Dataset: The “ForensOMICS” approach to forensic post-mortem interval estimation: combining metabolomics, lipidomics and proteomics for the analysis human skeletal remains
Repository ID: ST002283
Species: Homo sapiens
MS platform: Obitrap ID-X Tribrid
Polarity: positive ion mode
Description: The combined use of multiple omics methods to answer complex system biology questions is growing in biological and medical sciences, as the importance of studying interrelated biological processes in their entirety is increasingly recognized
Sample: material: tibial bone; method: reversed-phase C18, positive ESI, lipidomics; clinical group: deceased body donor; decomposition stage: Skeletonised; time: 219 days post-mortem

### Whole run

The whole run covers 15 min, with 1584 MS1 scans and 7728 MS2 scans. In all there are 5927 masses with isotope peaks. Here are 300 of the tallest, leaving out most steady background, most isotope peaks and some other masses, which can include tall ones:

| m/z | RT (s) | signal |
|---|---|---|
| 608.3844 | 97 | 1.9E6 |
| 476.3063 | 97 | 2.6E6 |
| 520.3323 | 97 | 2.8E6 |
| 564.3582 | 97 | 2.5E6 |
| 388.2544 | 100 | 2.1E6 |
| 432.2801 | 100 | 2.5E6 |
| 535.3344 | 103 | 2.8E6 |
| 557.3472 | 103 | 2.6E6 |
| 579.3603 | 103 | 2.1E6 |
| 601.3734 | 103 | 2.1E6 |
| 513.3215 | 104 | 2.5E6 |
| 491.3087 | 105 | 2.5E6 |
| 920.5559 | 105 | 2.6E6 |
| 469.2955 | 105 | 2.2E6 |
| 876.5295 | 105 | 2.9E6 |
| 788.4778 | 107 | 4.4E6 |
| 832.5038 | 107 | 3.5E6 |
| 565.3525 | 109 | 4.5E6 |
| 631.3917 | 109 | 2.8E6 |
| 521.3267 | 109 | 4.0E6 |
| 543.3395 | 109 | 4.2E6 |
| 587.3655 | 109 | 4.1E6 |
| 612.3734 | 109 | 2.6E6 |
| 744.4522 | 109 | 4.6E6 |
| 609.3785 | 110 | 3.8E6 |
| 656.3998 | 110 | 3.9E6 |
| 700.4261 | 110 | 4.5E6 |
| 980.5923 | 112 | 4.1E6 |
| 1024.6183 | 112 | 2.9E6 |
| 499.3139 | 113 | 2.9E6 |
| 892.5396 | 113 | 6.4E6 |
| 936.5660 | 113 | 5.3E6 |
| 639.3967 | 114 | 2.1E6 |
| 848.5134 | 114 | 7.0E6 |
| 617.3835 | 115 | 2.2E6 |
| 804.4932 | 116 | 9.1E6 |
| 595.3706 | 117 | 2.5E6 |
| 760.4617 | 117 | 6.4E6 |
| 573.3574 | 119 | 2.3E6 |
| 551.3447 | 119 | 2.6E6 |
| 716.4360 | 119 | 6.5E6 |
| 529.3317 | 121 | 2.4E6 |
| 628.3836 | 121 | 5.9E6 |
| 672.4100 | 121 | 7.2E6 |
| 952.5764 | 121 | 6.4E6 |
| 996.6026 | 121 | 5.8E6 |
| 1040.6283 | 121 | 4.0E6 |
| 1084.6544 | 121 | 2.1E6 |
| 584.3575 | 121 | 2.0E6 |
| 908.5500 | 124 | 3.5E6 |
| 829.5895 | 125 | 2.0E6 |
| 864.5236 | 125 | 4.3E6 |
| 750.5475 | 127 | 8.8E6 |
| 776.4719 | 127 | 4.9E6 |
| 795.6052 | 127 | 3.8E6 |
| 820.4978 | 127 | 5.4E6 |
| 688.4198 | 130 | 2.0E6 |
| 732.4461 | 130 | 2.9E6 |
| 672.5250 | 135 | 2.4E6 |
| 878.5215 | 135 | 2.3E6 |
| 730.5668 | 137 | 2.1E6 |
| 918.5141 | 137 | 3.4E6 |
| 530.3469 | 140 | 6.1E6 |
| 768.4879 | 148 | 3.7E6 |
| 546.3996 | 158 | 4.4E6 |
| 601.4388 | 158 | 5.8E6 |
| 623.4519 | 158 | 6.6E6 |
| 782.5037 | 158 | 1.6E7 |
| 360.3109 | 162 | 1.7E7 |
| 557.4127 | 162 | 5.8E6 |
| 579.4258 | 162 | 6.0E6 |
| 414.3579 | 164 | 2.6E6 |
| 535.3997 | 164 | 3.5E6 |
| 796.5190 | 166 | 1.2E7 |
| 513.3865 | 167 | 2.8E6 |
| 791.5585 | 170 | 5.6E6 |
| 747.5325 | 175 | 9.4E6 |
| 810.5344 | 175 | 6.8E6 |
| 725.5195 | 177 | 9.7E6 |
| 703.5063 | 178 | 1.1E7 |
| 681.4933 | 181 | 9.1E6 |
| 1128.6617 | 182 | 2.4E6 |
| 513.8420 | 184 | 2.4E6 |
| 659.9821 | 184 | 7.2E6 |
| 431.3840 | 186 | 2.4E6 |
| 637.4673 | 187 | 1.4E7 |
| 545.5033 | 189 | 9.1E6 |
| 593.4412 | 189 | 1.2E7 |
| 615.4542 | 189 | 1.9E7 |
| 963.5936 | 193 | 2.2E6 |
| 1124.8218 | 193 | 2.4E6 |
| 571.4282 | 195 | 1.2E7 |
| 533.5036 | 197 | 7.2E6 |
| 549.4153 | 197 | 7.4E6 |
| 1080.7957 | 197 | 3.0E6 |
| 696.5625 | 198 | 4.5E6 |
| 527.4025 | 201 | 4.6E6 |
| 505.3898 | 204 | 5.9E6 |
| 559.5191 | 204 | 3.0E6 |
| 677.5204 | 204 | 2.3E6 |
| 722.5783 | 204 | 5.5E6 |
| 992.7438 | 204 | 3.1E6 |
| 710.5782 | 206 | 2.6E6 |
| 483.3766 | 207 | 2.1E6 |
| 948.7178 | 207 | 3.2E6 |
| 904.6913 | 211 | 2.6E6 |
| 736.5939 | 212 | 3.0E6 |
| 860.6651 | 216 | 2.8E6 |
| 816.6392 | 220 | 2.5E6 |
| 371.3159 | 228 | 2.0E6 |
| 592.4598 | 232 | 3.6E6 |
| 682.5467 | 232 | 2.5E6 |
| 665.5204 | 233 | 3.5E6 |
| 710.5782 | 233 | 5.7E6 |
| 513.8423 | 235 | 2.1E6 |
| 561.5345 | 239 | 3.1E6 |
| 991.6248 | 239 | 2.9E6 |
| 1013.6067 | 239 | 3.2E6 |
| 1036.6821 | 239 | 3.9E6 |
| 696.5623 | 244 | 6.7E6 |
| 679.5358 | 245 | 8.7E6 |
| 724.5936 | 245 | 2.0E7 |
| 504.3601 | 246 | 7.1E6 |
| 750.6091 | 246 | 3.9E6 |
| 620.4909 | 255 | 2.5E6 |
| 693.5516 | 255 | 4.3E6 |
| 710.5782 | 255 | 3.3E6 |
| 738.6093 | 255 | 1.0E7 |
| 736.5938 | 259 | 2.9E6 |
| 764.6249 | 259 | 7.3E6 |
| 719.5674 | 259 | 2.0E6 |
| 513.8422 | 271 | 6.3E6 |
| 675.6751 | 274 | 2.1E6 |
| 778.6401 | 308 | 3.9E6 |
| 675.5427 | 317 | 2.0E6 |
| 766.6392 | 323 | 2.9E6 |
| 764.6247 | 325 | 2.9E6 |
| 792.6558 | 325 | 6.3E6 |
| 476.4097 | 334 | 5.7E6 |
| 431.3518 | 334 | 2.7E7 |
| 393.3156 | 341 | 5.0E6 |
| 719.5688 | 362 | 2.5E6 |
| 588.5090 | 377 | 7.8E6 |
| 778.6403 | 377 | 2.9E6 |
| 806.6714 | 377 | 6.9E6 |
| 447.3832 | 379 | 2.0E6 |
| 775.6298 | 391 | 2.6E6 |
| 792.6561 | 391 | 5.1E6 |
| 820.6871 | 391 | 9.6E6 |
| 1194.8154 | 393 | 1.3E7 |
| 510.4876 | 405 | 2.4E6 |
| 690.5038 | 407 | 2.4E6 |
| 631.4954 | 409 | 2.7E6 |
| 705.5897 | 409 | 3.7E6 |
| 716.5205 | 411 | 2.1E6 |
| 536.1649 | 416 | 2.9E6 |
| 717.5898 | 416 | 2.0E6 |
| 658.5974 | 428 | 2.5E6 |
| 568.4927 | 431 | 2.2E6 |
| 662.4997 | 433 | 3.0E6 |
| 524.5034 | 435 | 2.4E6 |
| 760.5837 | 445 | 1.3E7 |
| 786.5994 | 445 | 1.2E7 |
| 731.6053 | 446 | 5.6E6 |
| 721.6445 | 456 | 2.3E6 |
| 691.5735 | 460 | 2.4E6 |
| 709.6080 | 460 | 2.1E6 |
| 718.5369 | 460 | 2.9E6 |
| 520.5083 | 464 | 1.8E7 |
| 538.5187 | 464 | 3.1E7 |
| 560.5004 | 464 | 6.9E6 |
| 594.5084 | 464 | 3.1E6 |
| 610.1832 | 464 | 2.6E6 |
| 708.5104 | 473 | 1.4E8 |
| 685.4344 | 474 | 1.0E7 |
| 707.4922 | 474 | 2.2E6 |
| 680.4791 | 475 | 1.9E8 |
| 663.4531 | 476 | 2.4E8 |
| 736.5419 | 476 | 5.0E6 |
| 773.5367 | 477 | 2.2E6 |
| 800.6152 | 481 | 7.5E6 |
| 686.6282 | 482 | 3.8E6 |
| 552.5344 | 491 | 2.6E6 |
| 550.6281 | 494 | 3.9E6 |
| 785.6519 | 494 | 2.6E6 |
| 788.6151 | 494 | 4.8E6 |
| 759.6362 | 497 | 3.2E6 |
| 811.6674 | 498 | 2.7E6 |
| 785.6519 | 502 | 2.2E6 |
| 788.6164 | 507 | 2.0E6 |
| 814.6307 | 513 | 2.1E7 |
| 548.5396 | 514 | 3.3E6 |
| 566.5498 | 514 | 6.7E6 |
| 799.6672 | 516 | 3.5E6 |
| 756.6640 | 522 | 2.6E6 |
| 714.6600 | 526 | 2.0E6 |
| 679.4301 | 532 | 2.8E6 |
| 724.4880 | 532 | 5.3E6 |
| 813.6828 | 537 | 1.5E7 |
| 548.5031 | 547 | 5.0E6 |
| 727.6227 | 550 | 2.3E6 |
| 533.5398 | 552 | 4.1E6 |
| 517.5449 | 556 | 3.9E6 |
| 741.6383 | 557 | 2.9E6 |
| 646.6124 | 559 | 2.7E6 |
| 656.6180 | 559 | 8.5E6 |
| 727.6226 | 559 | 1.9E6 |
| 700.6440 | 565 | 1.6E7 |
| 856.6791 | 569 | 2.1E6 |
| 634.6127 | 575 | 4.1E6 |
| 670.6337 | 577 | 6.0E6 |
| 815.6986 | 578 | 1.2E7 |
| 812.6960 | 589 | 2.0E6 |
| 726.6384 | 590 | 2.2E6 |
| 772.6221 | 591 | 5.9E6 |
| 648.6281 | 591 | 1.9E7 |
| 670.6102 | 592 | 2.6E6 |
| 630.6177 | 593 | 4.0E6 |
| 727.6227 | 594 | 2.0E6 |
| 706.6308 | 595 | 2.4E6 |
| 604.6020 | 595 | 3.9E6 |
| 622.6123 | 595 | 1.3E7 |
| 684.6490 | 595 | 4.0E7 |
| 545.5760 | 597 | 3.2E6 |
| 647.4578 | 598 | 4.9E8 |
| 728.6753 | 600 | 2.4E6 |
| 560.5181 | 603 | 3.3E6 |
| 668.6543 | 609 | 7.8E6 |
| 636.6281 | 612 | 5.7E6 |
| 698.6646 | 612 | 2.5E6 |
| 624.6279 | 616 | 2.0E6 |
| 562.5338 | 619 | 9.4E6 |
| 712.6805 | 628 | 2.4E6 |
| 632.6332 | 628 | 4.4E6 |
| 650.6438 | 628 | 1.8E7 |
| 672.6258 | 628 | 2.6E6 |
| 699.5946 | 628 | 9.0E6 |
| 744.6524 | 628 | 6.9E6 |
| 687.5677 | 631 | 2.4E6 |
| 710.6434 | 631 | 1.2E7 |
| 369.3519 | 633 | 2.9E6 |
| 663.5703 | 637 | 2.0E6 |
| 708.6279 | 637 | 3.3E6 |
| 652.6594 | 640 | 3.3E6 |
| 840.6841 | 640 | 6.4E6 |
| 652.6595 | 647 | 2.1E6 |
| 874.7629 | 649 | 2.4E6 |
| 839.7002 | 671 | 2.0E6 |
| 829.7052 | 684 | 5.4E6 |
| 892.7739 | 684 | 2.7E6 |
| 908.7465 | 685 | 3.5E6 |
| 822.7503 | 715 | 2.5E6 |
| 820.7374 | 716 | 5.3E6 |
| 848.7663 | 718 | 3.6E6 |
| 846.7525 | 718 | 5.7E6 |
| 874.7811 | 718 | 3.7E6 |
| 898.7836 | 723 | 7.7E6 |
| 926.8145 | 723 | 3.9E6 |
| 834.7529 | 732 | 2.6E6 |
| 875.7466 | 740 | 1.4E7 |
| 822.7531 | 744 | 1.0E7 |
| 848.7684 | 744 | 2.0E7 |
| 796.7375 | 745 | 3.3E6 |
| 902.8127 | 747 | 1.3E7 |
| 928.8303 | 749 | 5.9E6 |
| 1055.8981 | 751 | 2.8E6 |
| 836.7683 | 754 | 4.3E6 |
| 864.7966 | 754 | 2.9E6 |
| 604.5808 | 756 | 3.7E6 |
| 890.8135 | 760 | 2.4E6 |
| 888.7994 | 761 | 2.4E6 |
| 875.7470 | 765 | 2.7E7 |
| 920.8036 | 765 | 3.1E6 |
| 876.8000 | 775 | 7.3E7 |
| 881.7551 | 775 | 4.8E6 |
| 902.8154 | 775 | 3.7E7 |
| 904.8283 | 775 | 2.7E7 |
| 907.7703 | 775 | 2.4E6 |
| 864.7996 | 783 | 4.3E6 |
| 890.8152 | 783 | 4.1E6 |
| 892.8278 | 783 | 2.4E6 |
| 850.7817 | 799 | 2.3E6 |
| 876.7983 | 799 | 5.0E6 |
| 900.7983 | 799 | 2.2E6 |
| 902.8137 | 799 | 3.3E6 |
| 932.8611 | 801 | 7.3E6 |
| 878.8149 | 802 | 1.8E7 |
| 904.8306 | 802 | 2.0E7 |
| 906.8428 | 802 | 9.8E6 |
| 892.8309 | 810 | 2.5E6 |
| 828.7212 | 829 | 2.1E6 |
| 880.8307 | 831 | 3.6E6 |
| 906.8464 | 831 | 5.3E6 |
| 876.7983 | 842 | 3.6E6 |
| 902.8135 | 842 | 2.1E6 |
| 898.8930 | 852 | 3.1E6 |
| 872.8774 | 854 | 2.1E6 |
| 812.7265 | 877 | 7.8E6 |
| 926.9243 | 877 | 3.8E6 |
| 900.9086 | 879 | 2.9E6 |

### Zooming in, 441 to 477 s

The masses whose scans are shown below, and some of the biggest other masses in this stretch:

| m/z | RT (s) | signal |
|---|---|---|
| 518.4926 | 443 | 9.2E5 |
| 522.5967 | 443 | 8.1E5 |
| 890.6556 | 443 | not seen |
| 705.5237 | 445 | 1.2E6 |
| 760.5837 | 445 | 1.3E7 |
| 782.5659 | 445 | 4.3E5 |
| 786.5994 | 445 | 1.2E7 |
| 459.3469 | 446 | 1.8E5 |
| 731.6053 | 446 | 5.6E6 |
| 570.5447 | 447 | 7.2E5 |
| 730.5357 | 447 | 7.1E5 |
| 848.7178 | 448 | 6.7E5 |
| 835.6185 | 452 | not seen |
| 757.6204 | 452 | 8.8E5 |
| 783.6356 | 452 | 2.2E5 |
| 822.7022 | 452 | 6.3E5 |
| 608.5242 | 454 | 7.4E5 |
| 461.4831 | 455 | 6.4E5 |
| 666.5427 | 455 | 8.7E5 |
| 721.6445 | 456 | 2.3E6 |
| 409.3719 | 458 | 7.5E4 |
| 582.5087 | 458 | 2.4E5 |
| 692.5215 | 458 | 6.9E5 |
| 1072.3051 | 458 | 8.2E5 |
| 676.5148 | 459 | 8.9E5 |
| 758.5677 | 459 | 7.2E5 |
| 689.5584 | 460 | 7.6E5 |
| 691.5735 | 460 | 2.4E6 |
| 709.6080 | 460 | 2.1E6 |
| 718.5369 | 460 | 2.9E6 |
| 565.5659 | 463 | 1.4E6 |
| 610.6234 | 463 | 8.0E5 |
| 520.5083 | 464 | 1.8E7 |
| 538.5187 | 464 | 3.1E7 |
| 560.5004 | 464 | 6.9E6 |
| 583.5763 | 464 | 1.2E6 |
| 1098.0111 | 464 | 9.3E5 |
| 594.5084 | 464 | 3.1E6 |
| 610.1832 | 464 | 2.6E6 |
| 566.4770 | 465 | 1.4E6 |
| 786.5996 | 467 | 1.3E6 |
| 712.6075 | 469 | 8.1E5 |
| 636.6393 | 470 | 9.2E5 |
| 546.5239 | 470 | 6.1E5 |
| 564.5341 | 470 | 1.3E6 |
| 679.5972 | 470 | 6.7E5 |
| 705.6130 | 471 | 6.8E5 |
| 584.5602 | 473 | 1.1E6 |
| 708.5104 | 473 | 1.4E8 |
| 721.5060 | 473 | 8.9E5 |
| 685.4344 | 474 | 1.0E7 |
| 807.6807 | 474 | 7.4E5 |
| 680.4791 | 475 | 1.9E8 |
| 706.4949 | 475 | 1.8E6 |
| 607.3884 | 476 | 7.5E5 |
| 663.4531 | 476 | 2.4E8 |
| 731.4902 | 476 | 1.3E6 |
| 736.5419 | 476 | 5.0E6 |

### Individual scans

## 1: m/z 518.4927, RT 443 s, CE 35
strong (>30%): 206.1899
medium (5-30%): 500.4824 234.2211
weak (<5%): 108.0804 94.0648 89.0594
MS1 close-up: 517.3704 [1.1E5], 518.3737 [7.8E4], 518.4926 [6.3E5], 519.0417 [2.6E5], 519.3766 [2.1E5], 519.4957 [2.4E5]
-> Composition C34H64NO2+; not identified further. Class: Fatty Acyls.
Peak formulas, by exact mass:
108.0804 C7H10N+
206.1899 C14H24N+
234.2211 C16H28N+
500.4824 C34H62NO+

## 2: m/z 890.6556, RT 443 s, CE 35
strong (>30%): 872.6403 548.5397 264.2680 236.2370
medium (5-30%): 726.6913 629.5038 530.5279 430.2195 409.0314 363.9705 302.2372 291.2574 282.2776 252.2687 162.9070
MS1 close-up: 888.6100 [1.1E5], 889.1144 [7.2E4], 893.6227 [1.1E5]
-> C48H92NO13+; most likely C48H91NO13 as [M+H]+. No structure assigned. Class: Sphingolipids.
Peak formulas, by exact mass:
236.2370 C16H30N+
252.2687 C17H34N+
264.2680 C18H34N+
282.2776 C18H36NO+
430.2195 C24H32NO6+
530.5279 C36H68NO+
548.5397 C36H70NO2+
872.6403 C48H90NO12+

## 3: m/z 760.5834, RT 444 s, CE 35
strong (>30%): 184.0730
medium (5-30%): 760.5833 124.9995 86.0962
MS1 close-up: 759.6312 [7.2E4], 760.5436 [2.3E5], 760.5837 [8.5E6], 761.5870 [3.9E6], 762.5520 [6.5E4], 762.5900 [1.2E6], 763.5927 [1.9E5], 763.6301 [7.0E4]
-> C42H83NO8P+; most likely C42H82NO8P as [M+H]+. No structure assigned. Class: Glycerophospholipids.
Peak formulas, by exact mass:
86.0962 C5H12N+
124.9995 C2H6O4P+
184.0730 C5H15NO4P+
760.5833 precursor

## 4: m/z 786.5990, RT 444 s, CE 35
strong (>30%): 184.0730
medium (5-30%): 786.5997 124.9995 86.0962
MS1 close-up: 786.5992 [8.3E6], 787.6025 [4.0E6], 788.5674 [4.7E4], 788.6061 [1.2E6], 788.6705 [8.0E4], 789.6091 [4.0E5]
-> Composition C44H85NO8P+; not identified further. Class: Glycerophospholipids.
Peak formulas, by exact mass:
86.0962 C5H12N+
124.9995 C2H6O4P+
184.0730 C5H15NO4P+
786.5997 precursor

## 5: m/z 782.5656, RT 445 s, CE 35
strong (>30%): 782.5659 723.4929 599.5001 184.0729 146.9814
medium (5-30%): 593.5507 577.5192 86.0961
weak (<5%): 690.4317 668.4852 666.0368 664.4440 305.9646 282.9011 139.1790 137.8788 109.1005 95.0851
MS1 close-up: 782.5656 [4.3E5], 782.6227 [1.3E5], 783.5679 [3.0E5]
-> Elutes with scan 3, and the two masses fit one molecule, C42H82NO8P, as [M+H]+ there and [M+Na]+ here. [M+Na]+ of PC 34:1, C42H82NO8P.
Peak formulas, by exact mass:
86.0961 C5H12N+
95.0851 C7H11+
109.1005 C8H13+
146.9814 C2H5NaO4P+
577.5192 C37H69O4+
723.4929 C39H73NaO8P+
782.5659 precursor

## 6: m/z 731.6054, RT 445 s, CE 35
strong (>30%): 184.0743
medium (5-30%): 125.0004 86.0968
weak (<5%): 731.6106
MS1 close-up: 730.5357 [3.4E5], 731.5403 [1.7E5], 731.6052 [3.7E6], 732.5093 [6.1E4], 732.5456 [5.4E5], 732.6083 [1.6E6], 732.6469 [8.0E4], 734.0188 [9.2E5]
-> Composition C41H84N2O6P+; not identified further. Class: Sphingolipids.
Peak formulas, by exact mass:
86.0968 C5H12N+
125.0004 C2H6O4P+
731.6106 precursor

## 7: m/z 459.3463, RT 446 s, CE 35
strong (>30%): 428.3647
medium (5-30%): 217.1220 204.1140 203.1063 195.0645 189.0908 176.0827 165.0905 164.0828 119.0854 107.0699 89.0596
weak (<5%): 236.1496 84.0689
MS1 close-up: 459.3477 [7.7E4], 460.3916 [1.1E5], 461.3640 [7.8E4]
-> Ion formula probably C29H47O4+. This spectrum alone may not be enough to confirm it. Much of the strong signal is not assigned to this ion.

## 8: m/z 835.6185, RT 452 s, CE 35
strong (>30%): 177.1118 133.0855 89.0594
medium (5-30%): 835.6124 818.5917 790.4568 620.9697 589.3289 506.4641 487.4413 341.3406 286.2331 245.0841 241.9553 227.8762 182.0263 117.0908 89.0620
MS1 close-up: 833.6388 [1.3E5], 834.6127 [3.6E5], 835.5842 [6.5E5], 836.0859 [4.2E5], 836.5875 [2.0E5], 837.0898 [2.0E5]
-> Losses from the precursor: NH3 to 818.5917. Low-mass fragments fit 117.0908 C6H13O2+, 89.0594 C4H9O2+. Commonly read as 89.0594 (polyethylene glycol unit), though other structures fit.

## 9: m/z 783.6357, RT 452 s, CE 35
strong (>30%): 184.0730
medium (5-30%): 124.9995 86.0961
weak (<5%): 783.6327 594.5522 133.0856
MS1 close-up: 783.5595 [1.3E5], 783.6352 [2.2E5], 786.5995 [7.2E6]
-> SM 40:3;O2, C45H87N2O6P, [M+H]+; sphingomyelin by its class-specific fragments.
Peak formulas, by exact mass:
86.0961 C5H12N+
124.9995 C2H6O4P+
184.0730 C5H15NO4P+
783.6327 precursor

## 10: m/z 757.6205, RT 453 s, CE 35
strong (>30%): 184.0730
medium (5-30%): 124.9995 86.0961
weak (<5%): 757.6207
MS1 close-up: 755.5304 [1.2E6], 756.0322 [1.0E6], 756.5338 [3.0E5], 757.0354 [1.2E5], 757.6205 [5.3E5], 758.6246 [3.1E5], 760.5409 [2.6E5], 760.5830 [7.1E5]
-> [M+H]+ of SM 38:2;O2, C43H85N2O6P.
Peak formulas, by exact mass:
86.0961 C5H12N+
124.9995 C2H6O4P+
184.0730 C5H15NO4P+
757.6207 precursor

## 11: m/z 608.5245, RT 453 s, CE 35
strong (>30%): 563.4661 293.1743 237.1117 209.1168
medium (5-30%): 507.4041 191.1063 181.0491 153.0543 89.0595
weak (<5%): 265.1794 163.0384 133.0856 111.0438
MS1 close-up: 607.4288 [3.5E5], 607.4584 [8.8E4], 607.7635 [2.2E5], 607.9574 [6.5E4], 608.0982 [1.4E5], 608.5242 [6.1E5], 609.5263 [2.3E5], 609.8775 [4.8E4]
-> Ion formula probably C37H70NO5+.
Peak formulas, by exact mass:
153.0543 C8H9O3+
181.0491 C9H9O4+
191.1063 C12H15O2+
209.1168 C12H17O3+
237.1117 C13H17O4+
293.1743 C17H25O4+
507.4041 C31H55O5+
563.4661 C35H63O5+

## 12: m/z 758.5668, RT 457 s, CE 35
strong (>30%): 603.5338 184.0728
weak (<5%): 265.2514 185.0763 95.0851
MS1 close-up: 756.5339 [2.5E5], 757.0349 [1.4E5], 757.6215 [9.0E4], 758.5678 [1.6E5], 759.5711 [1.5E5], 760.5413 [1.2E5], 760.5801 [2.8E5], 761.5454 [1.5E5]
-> Composition C42H81NO8P+; not identified further. Class: Glycerophospholipids.
Peak formulas, by exact mass:
95.0851 C7H11+
184.0728 C5H15NO4P+
603.5338 C39H71O4+

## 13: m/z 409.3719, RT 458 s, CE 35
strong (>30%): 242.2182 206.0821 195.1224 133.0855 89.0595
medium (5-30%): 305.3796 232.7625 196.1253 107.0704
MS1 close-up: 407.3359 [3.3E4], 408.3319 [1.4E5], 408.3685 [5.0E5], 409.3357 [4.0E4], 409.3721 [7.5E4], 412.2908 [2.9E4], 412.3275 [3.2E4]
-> Low-mass fragments fit 107.0704 C4H11O3+, 89.0595 C4H9O2+. Commonly read as 89.0595 (polyethylene glycol unit), though other structures fit.

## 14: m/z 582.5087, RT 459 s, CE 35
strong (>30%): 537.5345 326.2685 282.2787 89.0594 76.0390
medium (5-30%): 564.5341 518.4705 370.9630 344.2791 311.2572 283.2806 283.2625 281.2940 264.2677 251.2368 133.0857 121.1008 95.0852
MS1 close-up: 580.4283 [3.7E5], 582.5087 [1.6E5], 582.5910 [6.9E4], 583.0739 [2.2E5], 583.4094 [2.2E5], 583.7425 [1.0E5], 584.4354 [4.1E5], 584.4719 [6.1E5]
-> Ion formula probably C35H68NO5+. The spectrum may be mixed.
Peak formulas, by exact mass:
95.0852 C7H11+
121.1008 C9H13+
251.2368 C17H31O+
264.2677 C18H34N+
282.2787 C18H36NO+
283.2625 C18H35O2+
311.2572 C19H35O3+
326.2685 C19H36NO3+
344.2791 C19H38NO4+

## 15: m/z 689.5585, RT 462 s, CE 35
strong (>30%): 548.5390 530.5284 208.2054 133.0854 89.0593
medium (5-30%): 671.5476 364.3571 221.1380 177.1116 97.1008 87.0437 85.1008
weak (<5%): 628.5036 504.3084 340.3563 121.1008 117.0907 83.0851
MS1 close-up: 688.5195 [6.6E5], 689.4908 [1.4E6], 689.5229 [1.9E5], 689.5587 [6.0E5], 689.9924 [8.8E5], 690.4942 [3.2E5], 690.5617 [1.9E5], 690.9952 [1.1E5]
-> C38H78N2O6P+; most likely C38H77N2O6P as [M+H]+. No structure assigned. Class: Organic phosphoric acids and derivatives.
Peak formulas, by exact mass:
83.0851 C6H11+
85.1008 C6H13+
87.0437 C4H7O2+
97.1008 C7H13+
117.0907 C6H13O2+
121.1008 C9H13+
208.2054 C14H26N+
340.3563 C22H46NO+
364.3571 C24H46NO+
530.5284 C36H68NO+
548.5390 C36H70NO2+
628.5036 C36H71NO5P+
671.5476 C38H76N2O5P+

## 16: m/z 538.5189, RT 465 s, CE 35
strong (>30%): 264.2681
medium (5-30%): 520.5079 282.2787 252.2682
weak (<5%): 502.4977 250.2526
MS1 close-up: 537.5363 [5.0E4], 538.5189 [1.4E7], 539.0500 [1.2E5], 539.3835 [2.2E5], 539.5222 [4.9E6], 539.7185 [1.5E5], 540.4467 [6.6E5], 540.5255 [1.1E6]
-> Fragments are those of a ceramide. Mass fits Cer 18:1;O2/16:0, C34H67NO3, as [M+H]+.
Peak formulas, by exact mass:
252.2682 C17H34N+
264.2681 C18H34N+
282.2787 C18H36NO+
520.5079 C34H66NO2+

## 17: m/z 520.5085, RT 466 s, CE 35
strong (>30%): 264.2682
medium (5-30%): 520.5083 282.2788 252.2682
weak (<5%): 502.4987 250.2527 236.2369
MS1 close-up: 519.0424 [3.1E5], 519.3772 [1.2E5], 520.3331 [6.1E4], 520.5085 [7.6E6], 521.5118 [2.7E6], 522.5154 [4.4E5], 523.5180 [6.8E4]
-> Elutes with scan 16, and the two masses fit one molecule, C34H67NO3, as [M+H]+ there and [M+H-H2O]+ here. The ion is then C34H66NO2+.
Peak formulas, by exact mass:
252.2682 C17H34N+
264.2682 C18H34N+
282.2788 C18H36NO+
520.5083 precursor

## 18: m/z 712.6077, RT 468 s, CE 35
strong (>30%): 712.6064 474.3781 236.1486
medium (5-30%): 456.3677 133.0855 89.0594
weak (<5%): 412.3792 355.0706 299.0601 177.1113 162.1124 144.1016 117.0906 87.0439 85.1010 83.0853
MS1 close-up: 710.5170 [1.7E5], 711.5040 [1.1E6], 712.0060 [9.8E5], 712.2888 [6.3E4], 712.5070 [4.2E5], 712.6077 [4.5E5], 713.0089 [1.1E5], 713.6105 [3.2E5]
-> C42H82NO7+; most likely C42H81NO7 as [M+H]+. No structure assigned. Class: Glycerolipids.
Peak formulas, by exact mass:
85.1010 C6H13+
87.0439 C4H7O2+
117.0906 C6H13O2+
144.1016 C7H14NO2+
162.1124 C7H16NO3+
236.1486 C10H22NO5+
456.3677 C26H50NO5+
474.3781 C26H52NO6+
712.6064 precursor

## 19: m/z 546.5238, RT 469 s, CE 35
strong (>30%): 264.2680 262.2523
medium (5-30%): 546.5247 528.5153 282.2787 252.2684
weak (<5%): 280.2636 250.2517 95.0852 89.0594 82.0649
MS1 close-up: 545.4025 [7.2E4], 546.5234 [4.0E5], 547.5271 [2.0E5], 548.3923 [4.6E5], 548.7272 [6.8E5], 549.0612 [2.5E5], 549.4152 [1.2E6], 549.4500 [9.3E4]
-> Composition C36H68NO2+; not identified further.
Peak formulas, by exact mass:
95.0852 C7H11+
252.2684 C17H34N+
262.2523 C18H32N+
264.2680 C18H34N+
280.2636 C18H34NO+
282.2787 C18H36NO+
546.5247 precursor

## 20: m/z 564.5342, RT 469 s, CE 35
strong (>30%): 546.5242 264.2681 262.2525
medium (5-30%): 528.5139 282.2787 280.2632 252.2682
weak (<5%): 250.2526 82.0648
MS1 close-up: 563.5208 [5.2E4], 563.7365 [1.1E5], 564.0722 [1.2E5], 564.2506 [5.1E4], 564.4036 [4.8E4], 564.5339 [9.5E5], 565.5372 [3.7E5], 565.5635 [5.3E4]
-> [M+H]+ of Cer 36:2;O2, C36H69NO3 (rule-based lipid annotation). Only the total of carbons and double bonds is known.
Peak formulas, by exact mass:
250.2526 C17H32N+
252.2682 C17H34N+
262.2525 C18H32N+
264.2681 C18H34N+
280.2632 C18H34NO+
282.2787 C18H36NO+
528.5139 C36H66NO+
546.5242 C36H68NO2+

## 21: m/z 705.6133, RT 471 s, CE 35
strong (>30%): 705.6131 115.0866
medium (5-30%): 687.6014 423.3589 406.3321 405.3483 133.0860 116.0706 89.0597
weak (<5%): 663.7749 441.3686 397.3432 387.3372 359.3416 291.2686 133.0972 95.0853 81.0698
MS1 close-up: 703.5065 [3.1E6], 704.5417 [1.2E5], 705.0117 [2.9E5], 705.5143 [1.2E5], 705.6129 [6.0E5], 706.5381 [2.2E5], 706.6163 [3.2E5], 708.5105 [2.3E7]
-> C43H81N2O5+; most likely C43H80N2O5 as [M+H]+. No structure assigned. Class: Carboxylic acids and derivatives.
Possible structures for C43H80N2O5 [M+H]+ (probability):
CCCCCCCCC=CCCCCCCCC(=O)OC(CCCCCCCC=CCCCCCCCC)CC(=O)NC(CCCN)C(=O)O (in silico), p=19%
CCCCCCCCC=CCCCCCCCC(=O)OC(C=CCCCCCCCC)CCCCCCCCC(=O)NC(CCCN)C(=O)O, p=6%
something else, p=75%
Peak formulas, by exact mass:
95.0853 C7H11+
115.0866 C5H11N2O+
116.0706 C5H10NO2+
387.3372 C25H43N2O+
441.3686 C25H49N2O4+
687.6014 C43H79N2O4+
705.6131 precursor

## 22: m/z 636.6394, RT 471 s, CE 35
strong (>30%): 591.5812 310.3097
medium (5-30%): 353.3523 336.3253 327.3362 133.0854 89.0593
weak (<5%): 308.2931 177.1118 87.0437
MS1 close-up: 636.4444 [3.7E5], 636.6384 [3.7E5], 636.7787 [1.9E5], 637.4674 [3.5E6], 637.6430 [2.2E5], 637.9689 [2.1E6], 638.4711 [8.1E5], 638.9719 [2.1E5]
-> Ion formula probably C40H82N3O2+. The spectrum may be mixed.
Possible structures for C40H81N3O2 [M+H]+ (probability):
N-[2-[2-(octadecanoylamino)ethylamino]ethyl]octadecanamide, CCCCCCCCCCCCCCCCCC(=O)NCCNCCNC(=O)CCCCCCCCCCCCCCCCC, p=26%
something else, p=74%
Peak formulas, by exact mass:
310.3097 C20H40NO+
327.3362 C20H43N2O+
336.3253 C22H42NO+
353.3523 C22H45N2O+
591.5812 C38H75N2O2+

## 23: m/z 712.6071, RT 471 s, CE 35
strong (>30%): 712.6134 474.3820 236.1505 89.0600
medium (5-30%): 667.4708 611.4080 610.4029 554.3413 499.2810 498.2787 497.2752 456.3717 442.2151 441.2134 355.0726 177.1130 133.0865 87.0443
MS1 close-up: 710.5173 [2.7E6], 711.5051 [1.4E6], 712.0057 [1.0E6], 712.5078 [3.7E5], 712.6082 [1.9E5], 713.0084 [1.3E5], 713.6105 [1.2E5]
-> Low-mass fragments fit 89.0600 C4H9O2+, 87.0443 C4H7O2+. Commonly read as 89.0600 (polyethylene glycol unit), though other structures fit. The spectrum may be mixed.

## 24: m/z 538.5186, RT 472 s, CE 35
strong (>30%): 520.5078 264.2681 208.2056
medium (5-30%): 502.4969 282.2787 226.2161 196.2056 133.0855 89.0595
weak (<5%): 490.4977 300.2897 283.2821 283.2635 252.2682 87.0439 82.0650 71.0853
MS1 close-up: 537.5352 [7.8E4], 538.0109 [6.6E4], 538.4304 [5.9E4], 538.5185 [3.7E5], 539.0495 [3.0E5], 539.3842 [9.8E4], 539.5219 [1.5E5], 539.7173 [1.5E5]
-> A weak lead: Cer 34:1;O2, C34H67NO3, [M+H]+. The spectrum may be mixed.
Peak formulas, by exact mass:
196.2056 C13H26N+
208.2056 C14H26N+
226.2161 C14H28NO+
252.2682 C17H34N+
264.2681 C18H34N+
282.2787 C18H36NO+
490.4977 C33H64NO+
502.4969 C34H64NO+
520.5078 C34H66NO2+

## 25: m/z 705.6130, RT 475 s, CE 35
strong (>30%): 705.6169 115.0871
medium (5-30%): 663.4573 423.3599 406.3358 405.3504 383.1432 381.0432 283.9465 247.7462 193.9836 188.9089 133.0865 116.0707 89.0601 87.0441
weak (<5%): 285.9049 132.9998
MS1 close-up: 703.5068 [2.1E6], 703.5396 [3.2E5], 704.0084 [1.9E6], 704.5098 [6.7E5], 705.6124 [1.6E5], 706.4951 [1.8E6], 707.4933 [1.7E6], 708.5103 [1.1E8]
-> Low-mass fragments fit 116.0707 C5H10NO2+, 87.0441 C4H7O2+.

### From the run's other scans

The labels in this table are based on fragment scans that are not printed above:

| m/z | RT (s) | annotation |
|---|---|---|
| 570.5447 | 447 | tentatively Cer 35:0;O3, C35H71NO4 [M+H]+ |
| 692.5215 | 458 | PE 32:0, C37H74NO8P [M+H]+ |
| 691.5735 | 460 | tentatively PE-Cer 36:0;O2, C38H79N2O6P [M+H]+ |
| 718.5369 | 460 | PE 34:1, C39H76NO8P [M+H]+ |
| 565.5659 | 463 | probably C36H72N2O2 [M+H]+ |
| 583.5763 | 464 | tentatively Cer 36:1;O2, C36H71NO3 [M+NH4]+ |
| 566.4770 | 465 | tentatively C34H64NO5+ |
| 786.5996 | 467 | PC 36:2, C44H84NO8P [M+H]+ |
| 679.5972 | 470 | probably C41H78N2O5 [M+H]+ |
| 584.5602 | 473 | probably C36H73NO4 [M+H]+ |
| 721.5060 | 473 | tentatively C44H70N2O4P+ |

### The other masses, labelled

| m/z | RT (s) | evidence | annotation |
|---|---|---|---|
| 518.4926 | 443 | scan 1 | C34H64NO2+ |
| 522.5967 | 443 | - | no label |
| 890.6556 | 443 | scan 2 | probably C48H91NO13 [M+H]+ (not in the survey scan, so doubtful) |
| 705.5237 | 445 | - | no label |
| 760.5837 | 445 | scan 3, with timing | probably [M+H]+ of the molecule that gives 782.5659 (PC 34:1) |
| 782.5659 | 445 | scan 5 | PC 34:1, C42H82NO8P [M+Na]+ |
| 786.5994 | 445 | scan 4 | C44H85NO8P+ |
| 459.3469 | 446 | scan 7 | tentatively C29H47O4+ (the spectrum may be mixed) |
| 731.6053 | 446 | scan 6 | C41H84N2O6P+ |
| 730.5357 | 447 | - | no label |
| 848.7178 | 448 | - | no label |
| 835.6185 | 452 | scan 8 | no label |
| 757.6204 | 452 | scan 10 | SM 38:2;O2, C43H85N2O6P [M+H]+ |
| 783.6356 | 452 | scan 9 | SM 40:3;O2, C45H87N2O6P [M+H]+ |
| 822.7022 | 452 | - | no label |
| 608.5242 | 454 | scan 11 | tentatively C37H70NO5+ |
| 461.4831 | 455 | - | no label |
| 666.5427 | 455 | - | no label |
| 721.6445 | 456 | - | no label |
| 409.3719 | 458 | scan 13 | no label |
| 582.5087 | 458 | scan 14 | tentatively C35H68NO5+ (the spectrum may be mixed) |
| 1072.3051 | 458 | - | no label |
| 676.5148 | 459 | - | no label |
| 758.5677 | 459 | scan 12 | C42H81NO8P+ |
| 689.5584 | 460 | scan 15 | probably C38H77N2O6P [M+H]+ |
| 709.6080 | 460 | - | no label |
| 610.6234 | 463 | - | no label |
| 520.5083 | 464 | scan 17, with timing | probably [M+H-H2O]+ of the molecule that gives 538.5187 (Cer 18:1;O2/16:0) |
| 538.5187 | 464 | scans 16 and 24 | Cer 18:1;O2/16:0, C34H67NO3 [M+H]+ |
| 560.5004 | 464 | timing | probably [M+Na]+ of the molecule that gives 538.5187 (Cer 18:1;O2/16:0) |
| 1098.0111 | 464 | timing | probably [2M+Na]+ of the molecule that gives 538.5187 (Cer 18:1;O2/16:0) |
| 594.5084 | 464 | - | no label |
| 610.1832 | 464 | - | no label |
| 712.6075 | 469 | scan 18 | probably C42H81NO7 [M+H]+ |
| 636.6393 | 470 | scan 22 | tentatively C40H82N3O2+ (the spectrum may be mixed) |
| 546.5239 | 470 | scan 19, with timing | probably [M+H-H2O]+ of the molecule that gives 564.5341 (Cer 36:2;O2) |
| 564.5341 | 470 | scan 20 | Cer 36:2;O2, C36H69NO3 [M+H]+ |
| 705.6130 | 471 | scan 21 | probably C43H80N2O5 [M+H]+ |
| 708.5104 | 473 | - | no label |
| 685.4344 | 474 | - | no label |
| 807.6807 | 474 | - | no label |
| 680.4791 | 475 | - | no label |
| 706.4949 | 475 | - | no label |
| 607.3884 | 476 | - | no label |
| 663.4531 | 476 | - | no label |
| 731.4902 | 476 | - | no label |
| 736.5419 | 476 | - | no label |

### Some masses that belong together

- At 445 s, 2 masses probably come from one molecule, PC 34:1 (C42H82NO8P): 782.5659 [M+Na]+ and 760.5837 [M+H]+.
- At 464 s, 4 masses probably come from one molecule, Cer 18:1;O2/16:0 (C34H67NO3): 538.5187 [M+H]+, 560.5004 [M+Na]+, 520.5083 [M+H-H2O]+ and 1098.0111 [2M+Na]+.
- At 470 s, 2 masses probably come from one molecule, Cer 36:2;O2 (C36H69NO3): 564.5341 [M+H]+ and 546.5239 [M+H-H2O]+.